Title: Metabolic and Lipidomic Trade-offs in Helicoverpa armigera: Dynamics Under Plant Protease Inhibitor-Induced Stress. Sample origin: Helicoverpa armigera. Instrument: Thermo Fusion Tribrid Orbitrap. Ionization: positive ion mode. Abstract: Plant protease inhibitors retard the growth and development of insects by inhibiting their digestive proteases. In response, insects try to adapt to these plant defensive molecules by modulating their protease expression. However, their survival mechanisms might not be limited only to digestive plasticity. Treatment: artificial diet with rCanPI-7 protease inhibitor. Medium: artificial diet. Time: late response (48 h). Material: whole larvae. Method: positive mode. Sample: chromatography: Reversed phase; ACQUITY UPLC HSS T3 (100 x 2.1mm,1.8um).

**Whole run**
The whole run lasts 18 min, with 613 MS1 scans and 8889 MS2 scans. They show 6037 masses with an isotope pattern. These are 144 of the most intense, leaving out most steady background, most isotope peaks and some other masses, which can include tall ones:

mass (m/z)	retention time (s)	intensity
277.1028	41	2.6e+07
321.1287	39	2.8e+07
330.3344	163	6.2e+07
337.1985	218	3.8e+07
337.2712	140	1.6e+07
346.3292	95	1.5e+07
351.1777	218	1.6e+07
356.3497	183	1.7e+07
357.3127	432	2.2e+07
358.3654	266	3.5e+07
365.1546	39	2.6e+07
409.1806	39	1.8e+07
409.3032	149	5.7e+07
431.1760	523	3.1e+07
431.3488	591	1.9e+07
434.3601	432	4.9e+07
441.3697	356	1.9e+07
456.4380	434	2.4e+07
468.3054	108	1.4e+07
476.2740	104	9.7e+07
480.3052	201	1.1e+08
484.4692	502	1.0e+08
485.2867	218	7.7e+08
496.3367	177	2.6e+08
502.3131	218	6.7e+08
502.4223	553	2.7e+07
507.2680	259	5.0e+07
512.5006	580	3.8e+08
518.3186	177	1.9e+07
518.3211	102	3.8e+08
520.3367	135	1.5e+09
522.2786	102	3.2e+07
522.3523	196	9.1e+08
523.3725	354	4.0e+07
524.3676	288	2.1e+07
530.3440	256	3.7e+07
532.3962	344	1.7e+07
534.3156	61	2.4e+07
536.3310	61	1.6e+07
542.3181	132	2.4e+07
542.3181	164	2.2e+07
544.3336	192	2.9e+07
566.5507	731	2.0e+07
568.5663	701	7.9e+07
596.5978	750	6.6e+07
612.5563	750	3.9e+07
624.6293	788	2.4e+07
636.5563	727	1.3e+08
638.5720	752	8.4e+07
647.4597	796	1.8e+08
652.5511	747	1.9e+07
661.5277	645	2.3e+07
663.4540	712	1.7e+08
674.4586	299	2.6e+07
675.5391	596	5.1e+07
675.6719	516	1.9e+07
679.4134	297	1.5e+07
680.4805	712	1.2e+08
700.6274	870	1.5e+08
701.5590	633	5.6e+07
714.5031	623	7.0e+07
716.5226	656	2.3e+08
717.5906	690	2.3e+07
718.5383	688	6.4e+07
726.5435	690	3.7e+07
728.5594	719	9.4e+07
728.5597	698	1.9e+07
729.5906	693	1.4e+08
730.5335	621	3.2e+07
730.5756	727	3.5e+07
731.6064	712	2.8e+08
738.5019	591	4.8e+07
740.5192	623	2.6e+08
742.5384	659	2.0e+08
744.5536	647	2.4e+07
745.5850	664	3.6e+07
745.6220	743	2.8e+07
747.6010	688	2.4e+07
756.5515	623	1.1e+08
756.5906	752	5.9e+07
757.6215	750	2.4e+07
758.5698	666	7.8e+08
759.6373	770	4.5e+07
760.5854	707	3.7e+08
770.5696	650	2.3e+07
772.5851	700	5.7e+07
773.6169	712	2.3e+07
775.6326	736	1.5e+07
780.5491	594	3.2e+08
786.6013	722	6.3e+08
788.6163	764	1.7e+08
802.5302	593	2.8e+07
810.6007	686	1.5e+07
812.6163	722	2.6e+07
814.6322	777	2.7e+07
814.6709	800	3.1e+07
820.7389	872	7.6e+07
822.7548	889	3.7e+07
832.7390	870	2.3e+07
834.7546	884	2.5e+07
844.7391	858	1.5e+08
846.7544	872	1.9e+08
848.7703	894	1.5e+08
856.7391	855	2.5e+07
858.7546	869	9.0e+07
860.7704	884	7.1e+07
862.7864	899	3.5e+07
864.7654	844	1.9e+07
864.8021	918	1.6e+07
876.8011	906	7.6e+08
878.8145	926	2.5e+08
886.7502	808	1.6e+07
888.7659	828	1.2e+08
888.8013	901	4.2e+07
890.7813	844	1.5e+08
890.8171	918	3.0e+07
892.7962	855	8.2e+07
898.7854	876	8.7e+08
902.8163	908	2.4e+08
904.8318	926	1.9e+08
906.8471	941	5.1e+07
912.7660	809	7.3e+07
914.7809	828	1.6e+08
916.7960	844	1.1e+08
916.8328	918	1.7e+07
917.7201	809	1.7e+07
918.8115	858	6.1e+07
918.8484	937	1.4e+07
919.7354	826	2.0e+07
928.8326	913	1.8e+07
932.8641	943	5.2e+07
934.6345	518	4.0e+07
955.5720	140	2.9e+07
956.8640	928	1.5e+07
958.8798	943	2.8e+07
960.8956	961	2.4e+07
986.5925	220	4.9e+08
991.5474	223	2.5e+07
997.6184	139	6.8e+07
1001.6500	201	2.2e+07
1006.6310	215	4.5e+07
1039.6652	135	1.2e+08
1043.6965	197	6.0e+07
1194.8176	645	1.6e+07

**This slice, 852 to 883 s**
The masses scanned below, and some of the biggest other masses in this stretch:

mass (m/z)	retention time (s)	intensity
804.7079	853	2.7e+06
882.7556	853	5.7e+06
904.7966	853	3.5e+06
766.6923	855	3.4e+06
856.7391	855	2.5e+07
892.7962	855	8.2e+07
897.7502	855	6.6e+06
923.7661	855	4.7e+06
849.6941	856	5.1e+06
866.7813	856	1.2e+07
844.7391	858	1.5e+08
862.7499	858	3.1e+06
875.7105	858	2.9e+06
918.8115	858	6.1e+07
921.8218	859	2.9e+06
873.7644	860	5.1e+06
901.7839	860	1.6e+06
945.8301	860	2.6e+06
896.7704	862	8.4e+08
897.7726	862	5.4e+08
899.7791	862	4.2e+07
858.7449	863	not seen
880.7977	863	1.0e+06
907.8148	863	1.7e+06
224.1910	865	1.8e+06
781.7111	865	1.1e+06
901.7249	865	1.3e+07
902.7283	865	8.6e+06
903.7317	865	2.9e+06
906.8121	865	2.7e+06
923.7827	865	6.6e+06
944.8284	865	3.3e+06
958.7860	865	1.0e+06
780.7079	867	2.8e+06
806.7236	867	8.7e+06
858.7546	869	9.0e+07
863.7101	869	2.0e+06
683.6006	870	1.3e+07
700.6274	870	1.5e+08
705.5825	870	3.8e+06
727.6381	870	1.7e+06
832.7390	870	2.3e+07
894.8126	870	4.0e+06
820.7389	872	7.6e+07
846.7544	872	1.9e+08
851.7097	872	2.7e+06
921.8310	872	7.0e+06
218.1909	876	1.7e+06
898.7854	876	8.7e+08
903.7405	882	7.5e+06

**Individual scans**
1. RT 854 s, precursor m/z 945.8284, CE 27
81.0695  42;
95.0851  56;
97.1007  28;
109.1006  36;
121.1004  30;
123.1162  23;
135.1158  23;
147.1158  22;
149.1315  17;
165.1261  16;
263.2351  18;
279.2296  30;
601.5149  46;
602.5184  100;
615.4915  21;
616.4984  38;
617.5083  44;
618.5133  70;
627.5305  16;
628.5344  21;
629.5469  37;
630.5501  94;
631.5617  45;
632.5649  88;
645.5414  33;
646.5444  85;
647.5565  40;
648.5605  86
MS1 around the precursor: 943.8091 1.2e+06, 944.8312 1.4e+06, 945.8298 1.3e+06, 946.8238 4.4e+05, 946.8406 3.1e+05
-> Ion formula C59H110NO7+; adduct and structure open. Class: Glycerolipids. The selected precursor is its M+1 isotope peak.

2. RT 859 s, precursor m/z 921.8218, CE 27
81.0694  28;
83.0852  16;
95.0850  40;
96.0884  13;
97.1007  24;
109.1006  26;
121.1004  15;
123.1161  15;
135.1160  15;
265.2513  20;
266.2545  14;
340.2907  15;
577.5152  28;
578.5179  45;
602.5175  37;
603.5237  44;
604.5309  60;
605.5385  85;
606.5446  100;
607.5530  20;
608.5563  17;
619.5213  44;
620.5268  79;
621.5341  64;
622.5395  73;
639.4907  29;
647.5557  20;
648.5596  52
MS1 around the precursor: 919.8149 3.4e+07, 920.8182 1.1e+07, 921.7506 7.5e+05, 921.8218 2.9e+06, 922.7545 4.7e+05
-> Ion formula C56H109N2O7+; adduct and structure open. This ion alone may not settle the call.
Annotated peaks:
  639.4907 C36H67N2O7+
  622.5395 C38H72NO5+
  621.5341 C34H73N2O7+
  619.5213 C34H71N2O7+
  608.5563 C38H74NO4+
  606.5446 C38H72NO4+
  603.5237 C34H71N2O6+
  265.2513 C18H33O+
  135.1160 C10H15+
  123.1161 C9H15+
  121.1004 C9H13+
  109.1006 C8H13+
  97.1007 C7H13+
  95.0850 C7H11+
  83.0852 C6H11+
  81.0694 C6H9+

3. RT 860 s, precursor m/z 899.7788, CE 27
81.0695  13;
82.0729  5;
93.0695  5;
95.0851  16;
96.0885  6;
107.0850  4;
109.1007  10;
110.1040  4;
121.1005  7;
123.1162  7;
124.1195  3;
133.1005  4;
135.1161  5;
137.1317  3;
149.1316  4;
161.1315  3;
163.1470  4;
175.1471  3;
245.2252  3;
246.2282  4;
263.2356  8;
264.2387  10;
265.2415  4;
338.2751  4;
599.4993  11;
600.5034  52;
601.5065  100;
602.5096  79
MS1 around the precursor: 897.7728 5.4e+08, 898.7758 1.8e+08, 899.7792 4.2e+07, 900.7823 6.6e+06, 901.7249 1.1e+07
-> Ion formula C56H103N2O6+; adduct and structure open. This ion alone may not settle the call.
Annotated peaks:
  602.5096 C38H68NO4+
  601.5065 C38H67NO4+•
  263.2356 C18H31O+
  135.1161 C10H15+
  123.1162 C9H15+
  121.1005 C9H13+
  109.1007 C8H13+
  107.0850 C8H11+
  95.0851 C7H11+
  93.0695 C7H9+
  81.0695 C6H9+

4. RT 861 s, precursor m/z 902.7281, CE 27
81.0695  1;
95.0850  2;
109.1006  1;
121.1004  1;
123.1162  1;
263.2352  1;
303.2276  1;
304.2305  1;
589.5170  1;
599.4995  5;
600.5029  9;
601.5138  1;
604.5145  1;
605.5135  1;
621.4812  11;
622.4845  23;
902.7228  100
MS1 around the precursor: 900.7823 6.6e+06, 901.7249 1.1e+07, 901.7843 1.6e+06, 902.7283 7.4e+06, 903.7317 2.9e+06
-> Ion formula C57H98NaO6+; adduct and structure open. Class: Glycerolipids. The selected precursor is its M+1 isotope peak.

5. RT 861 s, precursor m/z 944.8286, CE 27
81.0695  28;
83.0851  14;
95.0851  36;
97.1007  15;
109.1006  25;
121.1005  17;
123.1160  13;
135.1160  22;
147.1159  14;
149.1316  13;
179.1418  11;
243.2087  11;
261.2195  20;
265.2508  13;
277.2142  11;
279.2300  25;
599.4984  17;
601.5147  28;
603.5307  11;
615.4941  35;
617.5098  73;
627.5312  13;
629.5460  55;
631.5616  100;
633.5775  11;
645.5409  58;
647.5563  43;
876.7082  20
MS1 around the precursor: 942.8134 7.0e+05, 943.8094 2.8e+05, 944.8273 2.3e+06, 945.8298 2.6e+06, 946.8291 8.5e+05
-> Tentative composition C59H110NO7+.
Annotated peaks:
  647.5563 C41H75O5+
  645.5409 C41H73O5+
  633.5775 C41H77O4+
  631.5616 C41H75O4+
  629.5460 C41H73O4+
  627.5312 C41H71O4+
  617.5098 C39H69O5+
  615.4941 C39H67O5+
  603.5307 C39H71O4+
  601.5147 C39H69O4+
  599.4984 C39H67O4+
  279.2300 C18H31O2+
  277.2142 C18H29O2+
  265.2508 C18H33O+
  261.2195 C18H29O+
  243.2087 C18H27+
  179.1418 C12H19O+
  149.1316 C11H17+
  147.1159 C11H15+
  135.1160 C10H15+
  123.1160 C9H15+
  121.1005 C9H13+
  109.1006 C8H13+
  97.1007 C7H13+
  95.0851 C7H11+
  83.0851 C6H11+
  81.0695 C6H9+

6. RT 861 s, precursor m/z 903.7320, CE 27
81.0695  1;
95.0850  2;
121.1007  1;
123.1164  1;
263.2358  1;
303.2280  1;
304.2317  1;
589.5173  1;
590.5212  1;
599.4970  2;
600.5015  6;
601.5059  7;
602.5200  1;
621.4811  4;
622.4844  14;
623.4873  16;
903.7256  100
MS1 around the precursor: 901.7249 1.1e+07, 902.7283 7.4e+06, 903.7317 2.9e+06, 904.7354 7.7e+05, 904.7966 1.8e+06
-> Tentative composition C57H98NaO6+. The selected precursor is its M+2 isotope peak.

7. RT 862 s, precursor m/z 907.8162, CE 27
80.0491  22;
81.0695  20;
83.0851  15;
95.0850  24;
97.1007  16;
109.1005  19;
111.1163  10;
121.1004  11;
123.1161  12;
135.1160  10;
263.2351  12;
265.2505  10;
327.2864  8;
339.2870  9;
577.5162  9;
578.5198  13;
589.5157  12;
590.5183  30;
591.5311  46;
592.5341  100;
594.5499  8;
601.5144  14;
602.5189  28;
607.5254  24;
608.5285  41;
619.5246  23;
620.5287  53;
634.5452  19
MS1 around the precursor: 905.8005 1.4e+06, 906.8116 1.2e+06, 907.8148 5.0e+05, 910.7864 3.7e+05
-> Ion formula C56H108NO7+; adduct and structure open. The selected precursor is its M+1 isotope peak.

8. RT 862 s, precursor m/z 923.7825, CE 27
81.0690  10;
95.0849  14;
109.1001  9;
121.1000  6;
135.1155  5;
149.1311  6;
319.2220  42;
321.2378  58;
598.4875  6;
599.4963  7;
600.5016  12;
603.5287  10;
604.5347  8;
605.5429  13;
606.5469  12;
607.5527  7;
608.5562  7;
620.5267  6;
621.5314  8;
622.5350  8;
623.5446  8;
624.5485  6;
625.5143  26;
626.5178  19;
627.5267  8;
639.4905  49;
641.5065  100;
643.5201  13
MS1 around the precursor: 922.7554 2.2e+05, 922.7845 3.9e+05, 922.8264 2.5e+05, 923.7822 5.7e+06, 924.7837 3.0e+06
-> Tentative composition C59H104NO6+. The selected precursor is its M+1 isotope peak.

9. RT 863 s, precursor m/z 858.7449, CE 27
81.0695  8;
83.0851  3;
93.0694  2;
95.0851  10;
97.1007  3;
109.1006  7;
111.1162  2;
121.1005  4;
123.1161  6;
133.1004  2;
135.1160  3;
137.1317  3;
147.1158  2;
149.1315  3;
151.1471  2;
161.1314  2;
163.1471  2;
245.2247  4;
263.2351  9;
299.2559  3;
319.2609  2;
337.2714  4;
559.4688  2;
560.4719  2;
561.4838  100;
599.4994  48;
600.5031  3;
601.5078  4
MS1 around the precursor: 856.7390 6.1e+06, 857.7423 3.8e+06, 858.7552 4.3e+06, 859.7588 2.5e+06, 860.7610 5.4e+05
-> Tentative composition C54H98NO6+.

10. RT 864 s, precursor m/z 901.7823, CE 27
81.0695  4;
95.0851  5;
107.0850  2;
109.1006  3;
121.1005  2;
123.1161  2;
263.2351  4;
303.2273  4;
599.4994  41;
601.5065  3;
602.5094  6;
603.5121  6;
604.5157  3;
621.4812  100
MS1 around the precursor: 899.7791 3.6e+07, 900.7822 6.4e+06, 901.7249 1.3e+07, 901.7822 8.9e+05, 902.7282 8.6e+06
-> Tentative composition C57H105O7+. This ion alone may not settle the call. The spectrum may be mixed.

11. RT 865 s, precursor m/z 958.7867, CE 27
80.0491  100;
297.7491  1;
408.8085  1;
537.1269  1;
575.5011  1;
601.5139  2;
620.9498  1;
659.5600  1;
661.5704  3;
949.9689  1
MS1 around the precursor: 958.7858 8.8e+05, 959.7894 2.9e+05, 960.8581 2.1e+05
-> Tentative composition C62H104NO6+. This scan alone may not settle the call.

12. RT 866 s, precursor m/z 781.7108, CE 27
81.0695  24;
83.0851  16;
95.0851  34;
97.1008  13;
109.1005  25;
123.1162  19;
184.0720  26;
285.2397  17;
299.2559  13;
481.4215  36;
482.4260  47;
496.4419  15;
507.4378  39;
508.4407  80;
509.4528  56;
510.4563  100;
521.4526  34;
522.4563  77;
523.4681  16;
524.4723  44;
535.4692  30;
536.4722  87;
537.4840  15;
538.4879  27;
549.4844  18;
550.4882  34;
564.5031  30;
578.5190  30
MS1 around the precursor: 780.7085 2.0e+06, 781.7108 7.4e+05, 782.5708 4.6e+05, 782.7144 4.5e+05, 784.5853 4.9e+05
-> Ion formula C48H94NO6+; adduct and structure open. The selected precursor is its M+1 isotope peak.

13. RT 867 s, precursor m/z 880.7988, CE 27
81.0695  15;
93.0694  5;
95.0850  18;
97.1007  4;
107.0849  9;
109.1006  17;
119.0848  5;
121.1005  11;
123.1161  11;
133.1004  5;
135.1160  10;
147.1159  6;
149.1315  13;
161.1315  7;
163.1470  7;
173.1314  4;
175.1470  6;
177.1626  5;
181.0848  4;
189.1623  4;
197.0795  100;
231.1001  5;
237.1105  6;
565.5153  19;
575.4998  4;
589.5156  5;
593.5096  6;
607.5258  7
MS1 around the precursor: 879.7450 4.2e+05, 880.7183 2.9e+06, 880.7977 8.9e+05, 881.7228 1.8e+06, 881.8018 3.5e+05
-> Small ions: 163.1470 C12H19+, 161.1315 C12H17+, 149.1315 C11H17+, 147.1159 C11H15+, 135.1160 C10H15+, 123.1161 C9H15+, 121.1005 C9H13+, 119.0848 C9H11+, 109.1006 C8H13+, 107.0849 C8H11+, 95.0850 C7H11+, 93.0694 C7H9+, 81.0695 C6H9+. No confident formula. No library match. The spectrum may be mixed.

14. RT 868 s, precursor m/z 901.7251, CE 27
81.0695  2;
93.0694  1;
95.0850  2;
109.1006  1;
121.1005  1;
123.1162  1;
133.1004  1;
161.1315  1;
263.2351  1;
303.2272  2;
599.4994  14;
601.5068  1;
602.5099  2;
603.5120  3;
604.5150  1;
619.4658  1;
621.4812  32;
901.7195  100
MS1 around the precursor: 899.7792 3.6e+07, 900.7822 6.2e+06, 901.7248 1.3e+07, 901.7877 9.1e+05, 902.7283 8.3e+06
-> Tentative composition C57H98NaO6+.
Annotated peaks:
  901.7195 C57H98NaO6+ (precursor)
  603.5120 C42H67O2+
  303.2272 C18H32NaO2+
  95.0850 C7H11+
  81.0695 C6H9+

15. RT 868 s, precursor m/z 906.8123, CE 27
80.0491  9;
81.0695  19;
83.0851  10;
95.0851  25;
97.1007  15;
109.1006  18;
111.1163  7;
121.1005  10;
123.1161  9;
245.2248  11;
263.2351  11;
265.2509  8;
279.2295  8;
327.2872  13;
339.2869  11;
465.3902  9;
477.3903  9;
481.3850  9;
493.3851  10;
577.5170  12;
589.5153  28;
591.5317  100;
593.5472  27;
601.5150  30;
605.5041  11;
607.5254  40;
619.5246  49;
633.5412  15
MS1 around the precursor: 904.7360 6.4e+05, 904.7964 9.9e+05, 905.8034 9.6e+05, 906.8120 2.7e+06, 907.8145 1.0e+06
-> Ion formula C56H108NO7+; adduct and structure open. Class: Glycerolipids.
Annotated peaks:
  633.5412 C40H73O5+
  619.5246 C39H71O5+
  607.5254 C38H71O5+
  593.5472 C38H73O4+
  591.5317 C38H71O4+
  589.5153 C38H69O4+
  577.5170 C37H69O4+
  493.3851 C30H53O5+
  481.3850 C29H53O5+
  477.3903 C30H53O4+
  465.3902 C29H53O4+
  339.2869 C21H39O3+
  327.2872 C20H39O3+
  279.2295 C18H31O2+
  265.2509 C18H33O+
  263.2351 C18H31O+
  245.2248 C18H29+
  123.1161 C9H15+
  121.1005 C9H13+
  111.1163 C8H15+
  109.1006 C8H13+
  97.1007 C7H13+
  95.0851 C7H11+
  83.0851 C6H11+
  81.0695 C6H9+

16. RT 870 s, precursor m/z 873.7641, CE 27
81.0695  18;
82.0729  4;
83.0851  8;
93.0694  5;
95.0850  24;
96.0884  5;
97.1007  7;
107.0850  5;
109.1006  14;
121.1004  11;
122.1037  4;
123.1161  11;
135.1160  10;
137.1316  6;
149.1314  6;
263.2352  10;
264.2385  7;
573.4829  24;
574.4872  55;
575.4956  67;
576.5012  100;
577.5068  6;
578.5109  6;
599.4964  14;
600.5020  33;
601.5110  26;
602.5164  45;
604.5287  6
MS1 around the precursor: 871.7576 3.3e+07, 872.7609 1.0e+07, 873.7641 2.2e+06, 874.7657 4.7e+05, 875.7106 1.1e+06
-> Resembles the [M+NH4]+ spectrum of TG 50:4 (m/z 844.7389); the precursor differs by +CH3N. 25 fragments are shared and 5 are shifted. Likely C54H97NO6, observed as [M+NH4]+. The scaffold is a hypothesis.
Annotated peaks:
  604.5287 C38H70NO4+
  578.5109 C36H68NO4+
  263.2352 C18H31O+
  149.1314 C11H17+
  137.1316 C10H17+
  135.1160 C10H15+
  123.1161 C9H15+
  121.1004 C9H13+
  109.1006 C8H13+
  107.0850 C8H11+
  97.1007 C7H13+
  95.0850 C7H11+
  93.0694 C7H9+

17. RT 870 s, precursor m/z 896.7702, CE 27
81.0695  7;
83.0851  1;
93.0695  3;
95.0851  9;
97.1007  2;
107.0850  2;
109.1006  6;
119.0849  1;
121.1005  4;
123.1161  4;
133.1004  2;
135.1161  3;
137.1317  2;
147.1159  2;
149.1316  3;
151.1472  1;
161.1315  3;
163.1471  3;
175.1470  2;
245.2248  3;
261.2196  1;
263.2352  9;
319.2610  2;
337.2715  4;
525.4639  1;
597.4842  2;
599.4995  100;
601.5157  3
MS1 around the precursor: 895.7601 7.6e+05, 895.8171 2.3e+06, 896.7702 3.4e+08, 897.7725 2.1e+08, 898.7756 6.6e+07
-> triacylglycerol; TG 54:6; C57H98O6; [M+NH4]+. Only the total of carbons and double bonds is known.
Annotated peaks:
  599.4995 C39H67O4+
  337.2715 C21H37O3+
  263.2352 C18H31O+
  123.1161 C9H15+
  121.1005 C9H13+
  109.1006 C8H13+
  95.0851 C7H11+
  81.0695 C6H9+

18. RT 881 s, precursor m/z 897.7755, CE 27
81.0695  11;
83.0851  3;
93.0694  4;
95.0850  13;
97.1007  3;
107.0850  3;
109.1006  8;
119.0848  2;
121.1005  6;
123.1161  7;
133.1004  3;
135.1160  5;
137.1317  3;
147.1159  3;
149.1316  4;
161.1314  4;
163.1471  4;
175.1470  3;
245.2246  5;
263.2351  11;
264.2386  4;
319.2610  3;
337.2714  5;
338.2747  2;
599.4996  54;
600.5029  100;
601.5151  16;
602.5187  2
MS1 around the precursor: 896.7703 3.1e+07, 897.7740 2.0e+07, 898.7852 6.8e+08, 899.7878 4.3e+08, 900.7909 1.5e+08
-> Ion formula C57H102NO6+; adduct and structure open. Class: Glycerolipids. The selected precursor is its M+1 isotope peak.

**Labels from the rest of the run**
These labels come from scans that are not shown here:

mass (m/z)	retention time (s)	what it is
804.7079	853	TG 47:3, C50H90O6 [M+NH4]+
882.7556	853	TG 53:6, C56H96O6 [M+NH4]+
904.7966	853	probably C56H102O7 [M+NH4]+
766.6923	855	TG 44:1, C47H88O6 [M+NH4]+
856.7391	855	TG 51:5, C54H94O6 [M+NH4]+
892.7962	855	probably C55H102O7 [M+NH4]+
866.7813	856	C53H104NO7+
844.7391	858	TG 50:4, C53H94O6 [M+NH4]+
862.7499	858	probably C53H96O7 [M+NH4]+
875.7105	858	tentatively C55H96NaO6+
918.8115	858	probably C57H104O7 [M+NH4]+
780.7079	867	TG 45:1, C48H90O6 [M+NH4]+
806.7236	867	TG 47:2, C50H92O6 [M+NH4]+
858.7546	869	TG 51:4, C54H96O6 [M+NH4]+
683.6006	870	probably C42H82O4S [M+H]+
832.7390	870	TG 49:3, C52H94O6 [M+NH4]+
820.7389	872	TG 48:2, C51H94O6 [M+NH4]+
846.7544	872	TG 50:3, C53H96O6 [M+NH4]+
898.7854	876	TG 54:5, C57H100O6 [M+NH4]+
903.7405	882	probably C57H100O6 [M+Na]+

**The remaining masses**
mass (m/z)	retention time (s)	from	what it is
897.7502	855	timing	probably [M+Na]+ of the molecule that gives 892.7962 (C55H102O7)
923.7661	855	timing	probably [M+Na]+ of the molecule that gives 918.8115 (C57H104O7)
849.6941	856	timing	probably [M+Na]+ of the molecule that gives 844.7391 (TG 50:4)
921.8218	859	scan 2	probably C56H109N2O7+
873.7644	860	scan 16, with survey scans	probably an isotope peak of 870.7546, and not the ion that its scan alone suggests
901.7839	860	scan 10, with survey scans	probably an isotope peak of 900.7822, and not the ion that its scan alone suggests
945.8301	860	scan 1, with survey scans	probably an isotope peak of 944.8284
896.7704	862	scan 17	TG 54:6, C57H98O6 [M+NH4]+
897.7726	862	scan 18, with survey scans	probably an isotope peak of 896.7704
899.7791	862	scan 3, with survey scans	probably an isotope peak of 896.7704, and not the ion that its scan alone suggests
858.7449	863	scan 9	perhaps an isotope peak of C54H98NO6+ (not in the survey scan, so doubtful)
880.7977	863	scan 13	no label
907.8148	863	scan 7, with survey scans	probably an isotope peak of 906.8121
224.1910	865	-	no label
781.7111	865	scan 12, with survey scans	probably an isotope peak of 780.7079
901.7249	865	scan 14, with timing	probably [M+Na]+ of the molecule that gives 896.7704 (TG 54:6)
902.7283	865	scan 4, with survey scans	probably an isotope peak of 901.7249
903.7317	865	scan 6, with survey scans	probably an isotope peak of 901.7249
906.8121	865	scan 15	C56H108NO7+
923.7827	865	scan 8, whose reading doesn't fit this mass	no label
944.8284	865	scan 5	tentatively C59H110NO7+
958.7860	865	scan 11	tentatively C62H104NO6+
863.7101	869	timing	probably [M+Na]+ of the molecule that gives 858.7546 (TG 51:4)
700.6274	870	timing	probably [M+NH4]+ of the molecule that gives 683.6006 (C42H82O4S)
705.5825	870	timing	probably [M+Na]+ of the molecule that gives 683.6006 (C42H82O4S)
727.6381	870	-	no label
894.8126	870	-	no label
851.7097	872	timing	probably [M+Na]+ of the molecule that gives 846.7544 (TG 50:3)
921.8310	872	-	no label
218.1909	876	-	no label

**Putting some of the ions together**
- At 855 s, 2 masses probably come from one molecule, C55H102O7: 892.7962 [M+NH4]+ and 897.7502 [M+Na]+.
- At 858 s, 2 masses probably come from one molecule, TG 50:4 (C53H94O6): 844.7391 [M+NH4]+ and 849.6941 [M+Na]+.
- At 858 s, 2 masses probably come from one molecule, C57H104O7: 918.8115 [M+NH4]+ and 923.7661 [M+Na]+.
- At 862 s, 2 masses probably come from one molecule, TG 54:6 (C57H98O6): 896.7704 [M+NH4]+ and 901.7249 [M+Na]+.
- At 869 s, 2 masses probably come from one molecule, TG 51:4 (C54H96O6): 858.7546 [M+NH4]+ and 863.7101 [M+Na]+.
- At 870 s, 3 masses probably come from one molecule, C42H82O4S: 683.6006 [M+H]+, 705.5825 [M+Na]+ and 700.6274 [M+NH4]+.
- At 872 s, 2 masses probably come from one molecule, TG 50:3 (C53H96O6): 846.7544 [M+NH4]+ and 851.7097 [M+Na]+.